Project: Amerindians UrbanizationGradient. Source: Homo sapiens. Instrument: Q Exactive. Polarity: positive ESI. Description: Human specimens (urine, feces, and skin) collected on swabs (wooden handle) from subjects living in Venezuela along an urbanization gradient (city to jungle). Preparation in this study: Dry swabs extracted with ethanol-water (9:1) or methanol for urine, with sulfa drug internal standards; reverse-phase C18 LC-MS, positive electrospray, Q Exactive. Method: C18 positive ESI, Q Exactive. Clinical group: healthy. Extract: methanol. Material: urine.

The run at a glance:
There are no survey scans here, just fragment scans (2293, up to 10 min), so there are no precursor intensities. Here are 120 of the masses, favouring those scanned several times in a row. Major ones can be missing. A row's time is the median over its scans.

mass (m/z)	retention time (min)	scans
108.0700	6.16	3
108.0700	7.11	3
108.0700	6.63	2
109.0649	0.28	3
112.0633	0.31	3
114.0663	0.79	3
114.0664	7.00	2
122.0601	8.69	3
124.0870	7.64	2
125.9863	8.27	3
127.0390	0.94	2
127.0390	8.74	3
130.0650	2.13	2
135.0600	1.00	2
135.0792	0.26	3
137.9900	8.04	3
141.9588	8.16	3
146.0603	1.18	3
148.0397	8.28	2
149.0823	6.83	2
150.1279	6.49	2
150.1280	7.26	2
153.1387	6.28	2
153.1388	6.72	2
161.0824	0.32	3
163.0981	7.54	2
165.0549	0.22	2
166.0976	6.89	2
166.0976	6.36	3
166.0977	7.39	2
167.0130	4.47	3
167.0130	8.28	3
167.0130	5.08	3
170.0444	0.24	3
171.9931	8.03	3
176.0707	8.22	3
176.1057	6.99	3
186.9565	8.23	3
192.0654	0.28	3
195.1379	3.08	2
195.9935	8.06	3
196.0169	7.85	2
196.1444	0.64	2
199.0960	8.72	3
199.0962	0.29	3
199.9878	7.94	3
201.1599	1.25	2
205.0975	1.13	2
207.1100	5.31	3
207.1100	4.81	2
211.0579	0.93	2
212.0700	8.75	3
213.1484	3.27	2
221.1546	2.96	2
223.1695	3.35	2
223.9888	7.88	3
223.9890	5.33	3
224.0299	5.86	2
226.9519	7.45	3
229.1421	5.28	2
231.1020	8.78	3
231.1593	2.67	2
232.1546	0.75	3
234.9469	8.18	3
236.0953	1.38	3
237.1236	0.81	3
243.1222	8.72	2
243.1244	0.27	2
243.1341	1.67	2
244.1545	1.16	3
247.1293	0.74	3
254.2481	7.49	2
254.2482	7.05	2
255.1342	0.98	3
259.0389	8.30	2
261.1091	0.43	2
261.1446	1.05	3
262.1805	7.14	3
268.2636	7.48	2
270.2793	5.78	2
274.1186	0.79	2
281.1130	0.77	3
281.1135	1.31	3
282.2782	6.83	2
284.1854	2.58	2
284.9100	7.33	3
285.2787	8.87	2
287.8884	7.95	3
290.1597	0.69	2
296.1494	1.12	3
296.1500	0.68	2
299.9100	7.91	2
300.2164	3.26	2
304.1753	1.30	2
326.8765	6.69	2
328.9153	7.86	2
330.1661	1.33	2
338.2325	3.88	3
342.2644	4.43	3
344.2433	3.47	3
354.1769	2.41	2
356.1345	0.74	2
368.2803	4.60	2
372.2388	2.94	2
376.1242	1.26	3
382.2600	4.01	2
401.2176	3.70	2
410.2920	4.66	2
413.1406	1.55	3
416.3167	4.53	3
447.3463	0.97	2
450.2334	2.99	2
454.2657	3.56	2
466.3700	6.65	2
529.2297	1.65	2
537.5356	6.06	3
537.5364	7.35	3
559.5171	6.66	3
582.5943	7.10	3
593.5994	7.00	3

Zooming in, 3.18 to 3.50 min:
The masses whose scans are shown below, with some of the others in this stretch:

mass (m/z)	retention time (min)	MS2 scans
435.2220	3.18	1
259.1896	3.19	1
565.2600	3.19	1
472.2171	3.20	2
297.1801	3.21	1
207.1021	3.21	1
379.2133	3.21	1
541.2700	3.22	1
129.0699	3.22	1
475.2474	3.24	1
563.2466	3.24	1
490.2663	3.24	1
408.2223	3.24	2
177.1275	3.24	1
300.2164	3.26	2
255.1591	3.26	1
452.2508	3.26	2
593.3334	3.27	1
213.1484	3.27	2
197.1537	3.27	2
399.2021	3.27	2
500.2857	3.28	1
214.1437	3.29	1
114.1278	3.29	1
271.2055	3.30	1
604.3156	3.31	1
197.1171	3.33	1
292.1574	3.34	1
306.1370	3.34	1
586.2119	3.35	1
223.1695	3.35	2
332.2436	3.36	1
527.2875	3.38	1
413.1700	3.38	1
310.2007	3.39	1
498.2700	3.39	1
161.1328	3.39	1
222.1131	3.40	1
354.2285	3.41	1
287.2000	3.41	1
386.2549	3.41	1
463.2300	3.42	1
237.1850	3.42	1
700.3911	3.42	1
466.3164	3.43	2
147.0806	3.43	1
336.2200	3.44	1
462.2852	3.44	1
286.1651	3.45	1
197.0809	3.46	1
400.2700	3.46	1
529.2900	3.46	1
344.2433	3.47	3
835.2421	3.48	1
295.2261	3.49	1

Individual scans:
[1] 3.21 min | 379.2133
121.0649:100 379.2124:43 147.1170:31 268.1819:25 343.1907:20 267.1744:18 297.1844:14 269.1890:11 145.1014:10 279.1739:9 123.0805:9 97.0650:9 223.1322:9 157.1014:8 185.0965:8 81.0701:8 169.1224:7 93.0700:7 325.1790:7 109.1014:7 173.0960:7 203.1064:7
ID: C21H31O6+; most likely C21H30O6 as [M+H]+. No structure assigned. Confidence 0.78. Class: Steroids and steroid derivatives.
Chance of each structure for C21H30O6 [M+H]+: CC12CCC(=O)C=C1CCC1C2C(O)CC2(C)C1CCC2(O)C(=O)C(O)O 0.23; CC12CCC(=O)C=C1CCC1C2C(O)CC23COC(O)(CO)C2(O)CCC13 0.08; 18-hydroxycortisol, CC12CCC(=O)C=C1CCC1C2C(O)CC2(CO)C1CCC2(O)C(=O)CO 0.05; CC12CCC(=O)C=C1CCC1C2C(O)(O)CC2(C)C1CCC2(O)C(=O)CO 0.04; CC12CCC(=O)C=C1CCC1C2C(O)CC2(C)C(O)(C(=O)CO)CCC12O 0.03; other 0.57
Peaks: 81.0701: C6H9+; 93.0700: C7H9+; 97.0650: C6H9O+; 109.1014: C8H13+; 121.0649: C8H9O+; 123.0805: C8H11O+; 145.1014: C11H13+; 147.1170: C11H15+; 157.1014: C12H13+; 169.1224: C10H17O2+; 173.0960: C12H13O+; 185.0965: C13H13O+; 203.1064: C13H15O2+; 223.1322: C13H19O3+; 267.1744: C19H23O+; 268.1819: C19H24O+•; 269.1890: C19H25O+; 279.1739: C20H23O+; 297.1844: C20H25O2+; 325.1790: C21H25O3+ (loss of 3 H2O); 343.1907: C21H27O4+ (loss of 2 H2O); 379.2124: precursor

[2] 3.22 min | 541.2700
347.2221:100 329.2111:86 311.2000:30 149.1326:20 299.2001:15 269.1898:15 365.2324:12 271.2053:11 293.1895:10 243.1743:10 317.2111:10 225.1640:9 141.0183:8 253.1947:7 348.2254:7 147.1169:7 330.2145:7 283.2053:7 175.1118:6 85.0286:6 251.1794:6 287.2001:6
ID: Small ions: 149.1326 C11H17+, 147.1169 C11H15+, 85.0286 C4H5O2+. Candidate ion formulas, none certain: C33H37N2O5+ 0.10.

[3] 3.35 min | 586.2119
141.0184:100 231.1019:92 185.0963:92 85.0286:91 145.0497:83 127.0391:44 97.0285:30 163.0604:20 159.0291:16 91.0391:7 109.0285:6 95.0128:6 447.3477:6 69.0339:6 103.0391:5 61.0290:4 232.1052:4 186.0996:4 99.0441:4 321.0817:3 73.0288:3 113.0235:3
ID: C26H36NO14+; most likely C26H32O14 as [M+NH4]+. No structure assigned. Confidence 1.00. Class: Organooxygen compounds.
Peaks: 61.0290: C2H5O2+; 69.0339: C4H5O+; 85.0286: C4H5O2+; 91.0391: C3H7O3+; 95.0128: C5H3O2+; 97.0285: C5H5O2+; 103.0391: C4H7O3+; 109.0285: C6H5O2+; 127.0391: C6H7O3+; 141.0184: C6H5O4+; 145.0497: C6H9O4+; 159.0291: C6H7O5+; 163.0604: C6H11O5+; 185.0963: C13H13O+; 231.1019: C14H15O3+

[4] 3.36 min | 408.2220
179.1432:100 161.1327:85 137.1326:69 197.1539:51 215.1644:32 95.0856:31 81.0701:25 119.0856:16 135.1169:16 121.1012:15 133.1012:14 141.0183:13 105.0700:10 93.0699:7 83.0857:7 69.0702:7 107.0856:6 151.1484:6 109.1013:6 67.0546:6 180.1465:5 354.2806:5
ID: C18H34NO9+; most likely C18H30O9 as [M+NH4]+. No structure assigned. Confidence 0.97.
Peaks: 67.0546: C5H7+; 69.0702: C5H9+; 81.0701: C6H9+; 83.0857: C6H11+; 93.0699: C7H9+; 95.0856: C7H11+; 105.0700: C8H9+; 107.0856: C8H11+; 109.1013: C8H13+; 119.0856: C9H11+; 121.1012: C9H13+; 133.1012: C10H13+; 135.1169: C10H15+; 137.1326: C10H17+; 141.0183: C6H5O4+; 151.1484: C11H19+; 161.1327: C12H17+; 179.1432: C12H19O+; 197.1539: C12H21O2+; 215.1644: C12H23O3+

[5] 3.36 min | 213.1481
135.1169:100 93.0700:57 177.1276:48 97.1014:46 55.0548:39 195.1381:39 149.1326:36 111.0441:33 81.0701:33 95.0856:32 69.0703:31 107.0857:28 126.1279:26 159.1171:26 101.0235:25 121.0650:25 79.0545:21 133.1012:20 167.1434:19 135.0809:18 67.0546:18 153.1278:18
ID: The ion is C12H21O3+. Confidence 1.00.
Peaks: 55.0548: C4H7+; 67.0546: C5H7+; 69.0703: C5H9+; 79.0545: C6H7+; 81.0701: C6H9+; 93.0700: C7H9+; 95.0856: C7H11+; 97.1014: C7H13+; 101.0235: C4H5O3+; 107.0857: C8H11+; 111.0441: C6H7O2+; 133.1012: C10H13+; 135.0809: C9H11O+; 135.1169: C10H15+ (loss of C2H6O3); 149.1326: C11H17+ (loss of CH2O2 + H2O); 153.1278: C10H17O+ (loss of C2H4O2); 159.1171: C12H15+ (loss of 3 H2O); 167.1434: C11H19O+ (loss of CH2O2); 177.1276: C12H17O+ (loss of 2 H2O); 195.1381: C12H19O2+ (loss of H2O)

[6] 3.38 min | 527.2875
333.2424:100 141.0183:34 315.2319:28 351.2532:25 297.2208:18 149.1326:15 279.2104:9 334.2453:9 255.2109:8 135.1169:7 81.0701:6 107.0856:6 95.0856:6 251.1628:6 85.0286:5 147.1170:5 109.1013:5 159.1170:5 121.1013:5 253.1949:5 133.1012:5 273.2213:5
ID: C27H43O10+; most likely C27H42O10 as [M+H]+. No structure assigned. Confidence 0.95. Class: Steroids and steroid derivatives.
Chance of each structure for C27H42O10 [M+H]+: CC12CC(=O)C3C(CCC4CC(OC5OC(C(=O)O)C(O)C(O)C5O)CCC43C)C1CCC2C(O)CO 0.08; CC12CCC(O)CC1CCC1C2CCC2(C)C1CCC2(O)C(=O)COC1OC(C(=O)O)C(O)C(O)C1O 0.04; other 0.88
Peaks: 81.0701: C6H9+; 85.0286: C4H5O2+; 95.0856: C7H11+; 107.0856: C8H11+; 109.1013: C8H13+; 121.1013: C9H13+; 133.1012: C10H13+; 135.1169: C10H15+; 141.0183: C6H5O4+; 147.1170: C11H15+; 149.1326: C11H17+; 159.1170: C12H15+; 253.1949: C19H25+; 255.2109: C19H27+; 273.2213: C19H29O+; 279.2104: C21H27+; 297.2208: C21H29O+; 315.2319: C21H31O2+; 333.2424: C21H33O3+; 351.2532: C21H35O4+

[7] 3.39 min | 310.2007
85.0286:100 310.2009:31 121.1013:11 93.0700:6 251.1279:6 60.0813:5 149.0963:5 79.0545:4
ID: acylcarnitine; CAR 10:3; C17H27NO4; [M+H]+. The chain is known only by its carbons and double bonds.
Peaks: 60.0813: C3H10N+; 85.0286: C4H5O2+; 93.0700: C7H9+; 121.1013: C9H13+; 149.0963: C10H13O+; 251.1279: C14H19O4+ (loss of C3H9N); 310.2009: precursor

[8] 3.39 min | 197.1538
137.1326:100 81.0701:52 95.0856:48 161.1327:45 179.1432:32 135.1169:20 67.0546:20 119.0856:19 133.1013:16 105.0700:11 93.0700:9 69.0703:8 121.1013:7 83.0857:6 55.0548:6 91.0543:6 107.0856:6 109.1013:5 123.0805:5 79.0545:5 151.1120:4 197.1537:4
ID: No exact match. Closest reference: 3-hydroxy-4-decenoic acid, CCCCCC=CC(O)CC(=O)O ([M+H-H2O]+ 169.1223), shifted by +28.0313 (+C2H4). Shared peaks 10, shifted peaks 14. Ion formula C12H21O2+. Reads as C2H4 more (chain two carbons longer, or two methyls). Treat the relationship as a lead only.
Peaks: 55.0548: C4H7+; 67.0546: C5H7+; 69.0703: C5H9+; 79.0545: C6H7+; 81.0701: C6H9+; 83.0857: C6H11+; 91.0543: C7H7+; 93.0700: C7H9+; 95.0856: C7H11+; 105.0700: C8H9+; 107.0856: C8H11+ (loss of C4H10O2); 109.1013: C8H13+ (loss of C4H8O2); 119.0856: C9H11+; 121.1013: C9H13+ (loss of C3H8O2); 123.0805: C8H11O+ (loss of C4H10O); 133.1013: C10H13+; 135.1169: C10H15+ (loss of C2H6O2); 137.1326: C10H17+ (loss of C2H4O2); 151.1120: C10H15O+ (loss of C2H6O); 161.1327: C12H17+ (loss of 2 H2O); 179.1432: C12H19O+ (loss of H2O); 197.1537: precursor

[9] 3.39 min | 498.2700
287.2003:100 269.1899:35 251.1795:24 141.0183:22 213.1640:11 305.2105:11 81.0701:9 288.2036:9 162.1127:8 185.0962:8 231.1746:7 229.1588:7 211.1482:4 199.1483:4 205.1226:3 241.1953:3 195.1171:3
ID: C25H40NO9+; most likely C25H36O9 as [M+NH4]+. No structure assigned. Confidence 0.93. Class: Steroids and steroid derivatives.
Chance of each structure for C25H36O9 [M+NH4]+: 11-Oxo-androsterone glucuronide, CC12CC(=O)C3C(CCC4CC(OC5OC(C(=O)O)C(O)C(O)C5O)CCC43C)C1CCC2=O 0.10; other 0.90
Peaks: 81.0701: C6H9+; 141.0183: C6H5O4+; 162.1127: C7H16NO3+; 185.0962: C13H13O+; 211.1482: C16H19+; 213.1640: C16H21+; 229.1588: C16H21O+; 231.1746: C16H23O+; 251.1795: C19H23+; 269.1899: C19H25O+; 287.2003: C19H27O2+; 305.2105: C19H29O3+

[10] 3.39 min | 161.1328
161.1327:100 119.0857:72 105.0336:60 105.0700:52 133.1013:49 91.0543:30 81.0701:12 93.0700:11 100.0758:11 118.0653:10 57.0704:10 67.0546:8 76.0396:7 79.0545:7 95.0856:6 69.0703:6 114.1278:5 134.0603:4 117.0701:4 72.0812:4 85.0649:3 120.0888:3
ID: Tentative composition C12H17+. Confidence 0.81.
Peaks: 57.0704: C4H9+; 67.0546: C5H7+ (loss of C7H10); 69.0703: C5H9+ (loss of C7H8); 79.0545: C6H7+ (loss of C6H10); 81.0701: C6H9+ (loss of C6H8); 91.0543: C7H7+ (loss of C5H10); 93.0700: C7H9+ (loss of C5H8); 95.0856: C7H11+ (loss of C5H6); 105.0700: C8H9+ (loss of C4H8); 117.0701: C9H9+ (loss of C3H8); 119.0857: C9H11+ (loss of C3H6); 133.1013: C10H13+ (loss of C2H4); 161.1327: precursor

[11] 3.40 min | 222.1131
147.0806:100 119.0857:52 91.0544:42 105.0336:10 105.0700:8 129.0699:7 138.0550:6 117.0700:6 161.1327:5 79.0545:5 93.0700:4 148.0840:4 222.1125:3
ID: The ion is C12H16NO3+. Confidence 1.00. Class: Carboxylic acids and derivatives.
Peaks: 79.0545: C6H7+; 91.0544: C7H7+; 93.0700: C7H9+; 105.0336: C7H5O+; 105.0700: C8H9+; 117.0700: C9H9+; 119.0857: C9H11+; 129.0699: C10H9+ (loss of C2H7NO3); 138.0550: C7H8NO2+ (loss of C5H8O); 147.0806: C10H11O+ (loss of C2H5NO2); 222.1125: precursor

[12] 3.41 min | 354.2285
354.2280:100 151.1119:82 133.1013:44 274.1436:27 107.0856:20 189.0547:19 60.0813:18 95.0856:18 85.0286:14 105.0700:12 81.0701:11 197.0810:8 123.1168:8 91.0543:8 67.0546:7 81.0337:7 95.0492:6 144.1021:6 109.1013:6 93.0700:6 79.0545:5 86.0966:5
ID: C19H32NO5+; most likely C19H31NO5 as [M+H]+. No structure assigned. Confidence 0.92. Class: Fatty Acyls.
Chance of each structure for C19H31NO5 [M+H]+: CCC=CCC1C(=O)CCC1CC(=O)OC(CC(=O)[O-])C[N+](C)(C)C (in silico) 0.18; other 0.82
Peaks: 60.0813: C3H10N+; 67.0546: C5H7+; 79.0545: C6H7+; 81.0337: C5H5O+; 81.0701: C6H9+; 85.0286: C4H5O2+; 86.0966: C5H12N+; 91.0543: C7H7+; 93.0700: C7H9+; 95.0492: C6H7O+; 95.0856: C7H11+; 105.0700: C8H9+; 107.0856: C8H11+; 109.1013: C8H13+; 123.1168: C9H15+; 133.1013: C10H13+; 144.1021: C7H14NO2+; 151.1119: C10H15O+; 189.0547: C11H9O3+; 197.0810: C10H13O4+; 274.1436: C16H20NO3+; 354.2280: precursor

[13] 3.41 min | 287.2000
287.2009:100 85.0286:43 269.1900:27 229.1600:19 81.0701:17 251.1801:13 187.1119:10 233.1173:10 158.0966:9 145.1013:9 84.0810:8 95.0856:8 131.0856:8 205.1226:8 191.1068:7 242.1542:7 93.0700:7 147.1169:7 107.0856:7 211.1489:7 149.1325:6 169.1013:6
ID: Precursor ion composition C19H27O2+; no structure assigned.
Peaks: 81.0701: C6H9+; 85.0286: C4H5O2+; 93.0700: C7H9+; 95.0856: C7H11+; 107.0856: C8H11+; 131.0856: C10H11+; 145.1013: C11H13+; 147.1169: C11H15+; 149.1325: C11H17+; 169.1013: C13H13+; 187.1119: C13H15O+; 191.1068: C12H15O2+ (loss of C7H12); 205.1226: C13H17O2+ (loss of C6H10); 211.1489: C16H19+ (loss of C3H8O2); 229.1600: C16H21O+ (loss of C3H6O); 251.1801: C19H23+ (loss of 2 H2O); 269.1900: C19H25O+ (loss of H2O); 287.2009: precursor

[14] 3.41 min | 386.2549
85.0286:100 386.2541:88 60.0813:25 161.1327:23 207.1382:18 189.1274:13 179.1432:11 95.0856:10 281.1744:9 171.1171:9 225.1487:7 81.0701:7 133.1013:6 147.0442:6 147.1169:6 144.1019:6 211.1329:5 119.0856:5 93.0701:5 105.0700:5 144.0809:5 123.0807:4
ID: acylcarnitine; CAR 13:2;O2; C20H35NO6; [M+H]+.
Peaks: 60.0813: C3H10N+; 81.0701: C6H9+; 85.0286: C4H5O2+; 93.0701: C7H9+; 95.0856: C7H11+; 105.0700: C8H9+; 119.0856: C9H11+; 123.0807: C8H11O+; 133.1013: C10H13+; 144.0809: C10H10N+; 144.1019: C7H14NO2+; 147.0442: C9H7O2+; 147.1169: C11H15+; 161.1327: C12H17+; 171.1171: C13H15+; 179.1432: C12H19O+; 189.1274: C13H17O+; 207.1382: C13H19O2+; 211.1329: C12H19O3+; 225.1487: C13H21O3+; 281.1744: C16H25O4+; 386.2541: precursor

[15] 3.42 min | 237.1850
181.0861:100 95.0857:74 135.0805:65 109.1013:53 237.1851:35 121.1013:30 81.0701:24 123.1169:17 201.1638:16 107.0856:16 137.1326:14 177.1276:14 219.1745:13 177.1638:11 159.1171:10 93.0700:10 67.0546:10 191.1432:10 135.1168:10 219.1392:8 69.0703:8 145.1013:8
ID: C15H25O2+; most likely C15H24O2 as [M+H]+. No structure assigned. Confidence 0.72.
Chance of each structure for C15H24O2 [M+H]+: farnesoic acid, CC(C)=CCCC(C)=CCCC(C)=CC(=O)O 0.08; Sanghuanglin, C=C1CCCC(C)(C)C1CCC(C)=CC(=O)O 0.05; other 0.87
Peaks: 67.0546: C5H7+; 69.0703: C5H9+; 81.0701: C6H9+; 93.0700: C7H9+; 95.0857: C7H11+; 107.0856: C8H11+; 109.1013: C8H13+; 121.1013: C9H13+; 123.1169: C9H15+; 135.0805: C9H11O+; 135.1168: C10H15+; 137.1326: C10H17+; 159.1171: C12H15+; 177.1276: C12H17O+ (loss of C3H8O); 177.1638: C13H21+ (loss of C2H4O2); 191.1432: C13H19O+ (loss of C2H6O); 201.1638: C15H21+ (loss of 2 H2O); 219.1745: C15H23O+ (loss of H2O); 237.1851: precursor

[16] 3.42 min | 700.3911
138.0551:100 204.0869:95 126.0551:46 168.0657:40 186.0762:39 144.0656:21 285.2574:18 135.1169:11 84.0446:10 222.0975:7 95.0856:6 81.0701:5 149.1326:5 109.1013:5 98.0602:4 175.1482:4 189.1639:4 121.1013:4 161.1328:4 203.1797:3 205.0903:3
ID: The ion is C35H58NO13+. Confidence 0.92. Class: Steroids and steroid derivatives.
Peaks: 81.0701: C6H9+; 84.0446: C4H6NO+; 95.0856: C7H11+; 98.0602: C5H8NO+; 109.1013: C8H13+; 126.0551: C6H8NO2+; 135.1169: C10H15+; 138.0551: C7H8NO2+; 144.0656: C6H10NO3+; 149.1326: C11H17+; 168.0657: C8H10NO3+; 175.1482: C13H19+; 186.0762: C8H12NO4+; 204.0869: C8H14NO5+; 222.0975: C8H16NO6+; 285.2574: C21H33+

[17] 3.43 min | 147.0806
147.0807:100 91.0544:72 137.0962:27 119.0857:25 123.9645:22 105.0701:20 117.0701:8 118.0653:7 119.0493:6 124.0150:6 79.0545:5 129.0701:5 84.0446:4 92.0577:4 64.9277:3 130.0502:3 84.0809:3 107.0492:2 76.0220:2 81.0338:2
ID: The ion is C10H11O+. Confidence 1.00.
Peaks: 79.0545: C6H7+ (loss of C4H4O); 91.0544: C7H7+ (loss of C3H4O); 105.0701: C8H9+ (loss of C2H2O); 117.0701: C9H9+ (loss of CH2O); 119.0493: C8H7O+ (loss of C2H4); 119.0857: C9H11+ (loss of CO); 129.0701: C10H9+ (loss of H2O); 147.0807: precursor

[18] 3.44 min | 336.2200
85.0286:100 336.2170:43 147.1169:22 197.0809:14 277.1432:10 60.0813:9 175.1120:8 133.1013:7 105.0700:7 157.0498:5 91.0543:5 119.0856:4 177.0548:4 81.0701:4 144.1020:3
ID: Tentative composition C19H30NO4+. Confidence 0.80.
Peaks: 60.0813: C3H10N+; 85.0286: C4H5O2+; 91.0543: C7H7+; 105.0700: C8H9+; 119.0856: C9H11+; 133.1013: C10H13+; 147.1169: C11H15+; 157.0498: C7H9O4+; 175.1120: C12H15O+; 197.0809: C10H13O4+; 277.1432: C16H21O4+ (loss of C3H9N); 336.2170: precursor

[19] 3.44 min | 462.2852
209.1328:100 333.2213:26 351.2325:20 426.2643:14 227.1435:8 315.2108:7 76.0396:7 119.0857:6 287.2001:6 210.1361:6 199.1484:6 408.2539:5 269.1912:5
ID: C26H40NO6+; most likely C26H39NO6 as [M+H]+. No structure assigned. Confidence 0.80. Class: Steroids and steroid derivatives.
Chance of each structure for C26H39NO6 [M+H]+: CC(CCC(=O)NCC(=O)O)C1CCC2C3C(O)CC4=CC(=O)CCC4(C)C3CC(O)C12C (in silico) 0.10; other 0.90
Peaks: 76.0396: C2H6NO2+; 119.0857: C9H11+; 199.1484: C15H19+; 209.1328: C16H17+; 227.1435: C16H19O+; 269.1912: C19H25O+; 287.2001: C19H27O2+; 315.2108: C24H27+; 333.2213: C24H29O+; 351.2325: C24H31O2+; 408.2539: C26H34NO3+ (loss of 3 H2O); 426.2643: C26H36NO4+ (loss of 2 H2O)

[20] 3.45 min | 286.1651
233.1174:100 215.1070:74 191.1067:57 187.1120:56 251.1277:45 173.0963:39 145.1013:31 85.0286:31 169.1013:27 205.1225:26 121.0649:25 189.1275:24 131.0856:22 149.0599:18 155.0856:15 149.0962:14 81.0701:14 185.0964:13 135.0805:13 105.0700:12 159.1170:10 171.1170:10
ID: C14H24NO5+; most likely C14H20O5 as [M+NH4]+. No structure assigned. Confidence 0.96.
Peaks: 81.0701: C6H9+; 85.0286: C4H5O2+; 105.0700: C8H9+; 121.0649: C8H9O+; 131.0856: C10H11+; 135.0805: C9H11O+; 145.1013: C11H13+; 149.0599: C9H9O2+; 149.0962: C10H13O+; 155.0856: C12H11+; 159.1170: C12H15+; 169.1013: C13H13+; 171.1170: C13H15+; 173.0963: C12H13O+; 185.0964: C13H13O+; 187.1120: C13H15O+; 189.1275: C13H17O+; 191.1067: C12H15O2+; 205.1225: C13H17O2+; 215.1070: C14H15O2+; 233.1174: C14H17O3+ (loss of 2 H2O + NH3); 251.1277: C14H19O4+ (loss of H2O + NH3)

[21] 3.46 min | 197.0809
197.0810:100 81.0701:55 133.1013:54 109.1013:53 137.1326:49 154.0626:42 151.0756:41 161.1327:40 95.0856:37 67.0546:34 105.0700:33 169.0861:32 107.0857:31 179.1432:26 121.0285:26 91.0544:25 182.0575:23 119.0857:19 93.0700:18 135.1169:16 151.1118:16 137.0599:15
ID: C10H13O4+; most likely C10H12O4 as [M+H]+. No structure assigned. Confidence 0.94.
Peaks: 67.0546: C5H7+; 81.0701: C6H9+; 91.0544: C7H7+; 93.0700: C7H9+; 95.0856: C7H11+; 105.0700: C8H9+ (loss of C2H4O4); 107.0857: C8H11+ (loss of C2H2O4); 109.1013: C8H13+ (loss of C2O4); 119.0857: C9H11+ (loss of CH2O4); 121.0285: C7H5O2+ (loss of C3H8O2); 137.0599: C8H9O2+ (loss of C2H4O2); 151.0756: C9H11O2+ (loss of CH2O2); 154.0626: C8H10O3+•; 169.0861: C9H13O3+ (loss of CO); 182.0575: C9H10O4+•; 197.0810: precursor

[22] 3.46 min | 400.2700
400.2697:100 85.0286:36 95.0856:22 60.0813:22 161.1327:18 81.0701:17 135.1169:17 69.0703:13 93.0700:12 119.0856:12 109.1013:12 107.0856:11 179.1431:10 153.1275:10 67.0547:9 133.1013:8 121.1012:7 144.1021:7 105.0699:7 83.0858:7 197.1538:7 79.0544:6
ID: Lipid: CAR 14:2;O2 (C21H37NO6, [M+H]+). Only the carbons, unsaturation and extra oxygens of the chain are known.
Peaks: 60.0813: C3H10N+; 67.0547: C5H7+; 69.0703: C5H9+; 79.0544: C6H7+; 81.0701: C6H9+; 83.0858: C6H11+; 85.0286: C4H5O2+; 93.0700: C7H9+; 95.0856: C7H11+; 105.0699: C8H9+; 107.0856: C8H11+; 109.1013: C8H13+; 119.0856: C9H11+; 121.1012: C9H13+; 133.1013: C10H13+; 135.1169: C10H15+; 144.1021: C7H14NO2+; 153.1275: C10H17O+; 161.1327: C12H17+; 179.1431: C12H19O+; 197.1538: C12H21O2+; 400.2697: precursor

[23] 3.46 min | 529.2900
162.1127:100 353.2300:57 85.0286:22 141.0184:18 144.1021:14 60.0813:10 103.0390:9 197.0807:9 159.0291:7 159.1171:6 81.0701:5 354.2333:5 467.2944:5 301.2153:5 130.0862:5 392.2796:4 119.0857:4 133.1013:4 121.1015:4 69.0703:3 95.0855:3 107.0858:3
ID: Small ions: 159.1171 C12H15+, 103.0390 C4H7O3+, 85.0286 C4H5O2+, 81.0701 C6H9+, 60.0813 C3H10N+. Often a marker: 85.0286 (the acylcarnitine marker); isomers are possible. Candidate ion formulas, none certain: C29H41N2O7+ 0.16.

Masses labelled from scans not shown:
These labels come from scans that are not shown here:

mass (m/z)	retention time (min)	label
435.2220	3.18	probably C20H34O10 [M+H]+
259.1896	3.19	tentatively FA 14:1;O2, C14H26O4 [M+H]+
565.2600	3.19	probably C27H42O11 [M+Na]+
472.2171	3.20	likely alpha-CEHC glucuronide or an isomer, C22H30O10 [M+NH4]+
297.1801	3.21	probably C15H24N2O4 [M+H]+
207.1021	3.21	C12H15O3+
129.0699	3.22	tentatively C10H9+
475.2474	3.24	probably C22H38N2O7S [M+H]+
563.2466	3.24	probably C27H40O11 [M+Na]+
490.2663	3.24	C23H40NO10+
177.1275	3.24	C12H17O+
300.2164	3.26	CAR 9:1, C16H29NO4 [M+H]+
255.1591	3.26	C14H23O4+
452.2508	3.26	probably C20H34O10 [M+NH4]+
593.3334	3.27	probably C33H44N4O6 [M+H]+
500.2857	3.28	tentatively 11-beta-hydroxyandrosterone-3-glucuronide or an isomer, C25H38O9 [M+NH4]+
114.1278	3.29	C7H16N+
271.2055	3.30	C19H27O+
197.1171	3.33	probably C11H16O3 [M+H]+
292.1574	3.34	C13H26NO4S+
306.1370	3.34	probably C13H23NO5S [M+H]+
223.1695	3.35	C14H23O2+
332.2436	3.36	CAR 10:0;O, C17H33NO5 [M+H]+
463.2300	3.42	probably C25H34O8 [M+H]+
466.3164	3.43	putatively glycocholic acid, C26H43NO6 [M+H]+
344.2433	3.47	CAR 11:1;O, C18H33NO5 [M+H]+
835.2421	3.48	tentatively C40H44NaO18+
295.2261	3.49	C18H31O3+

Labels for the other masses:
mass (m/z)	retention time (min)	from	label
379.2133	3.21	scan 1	probably C21H30O6 [M+H]+
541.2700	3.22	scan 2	unknown
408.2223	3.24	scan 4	probably C18H30O9 [M+NH4]+
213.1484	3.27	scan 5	C12H21O3+
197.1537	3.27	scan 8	C12H21O2+
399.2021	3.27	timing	probably [M+H-2H2O]+ of the molecule that gives 452.2508 (C20H34O10)
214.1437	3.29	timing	probably [M+NH4]+ of the molecule that gives 197.1171 (C11H16O3)
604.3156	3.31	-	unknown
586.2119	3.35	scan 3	probably C26H32O14 [M+NH4]+
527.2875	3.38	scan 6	probably C27H42O10 [M+H]+
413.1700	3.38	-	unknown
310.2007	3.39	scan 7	CAR 10:3, C17H27NO4 [M+H]+
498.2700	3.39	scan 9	probably C25H36O9 [M+NH4]+
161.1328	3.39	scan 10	tentatively C12H17+
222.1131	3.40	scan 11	C12H16NO3+
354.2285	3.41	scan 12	probably C19H31NO5 [M+H]+
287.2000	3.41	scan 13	C19H27O2+
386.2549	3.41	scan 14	CAR 13:2;O2, C20H35NO6 [M+H]+
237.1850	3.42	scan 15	probably C15H24O2 [M+H]+
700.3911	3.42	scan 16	C35H58NO13+
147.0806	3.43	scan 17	C10H11O+
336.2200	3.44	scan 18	tentatively C19H30NO4+
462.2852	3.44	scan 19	probably C26H39NO6 [M+H]+
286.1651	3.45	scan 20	probably C14H20O5 [M+NH4]+
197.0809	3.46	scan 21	probably C10H12O4 [M+H]+
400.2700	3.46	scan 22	CAR 14:2;O2, C21H37NO6 [M+H]+
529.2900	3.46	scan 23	unknown

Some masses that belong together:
- At 3.26 min, 2 masses probably come from one molecule, C20H34O10: 452.2508 [M+NH4]+ and 399.2021 [M+H-2H2O]+.
- At 3.33 min, 2 masses probably come from one molecule, C11H16O3: 197.1171 [M+H]+ and 214.1437 [M+NH4]+.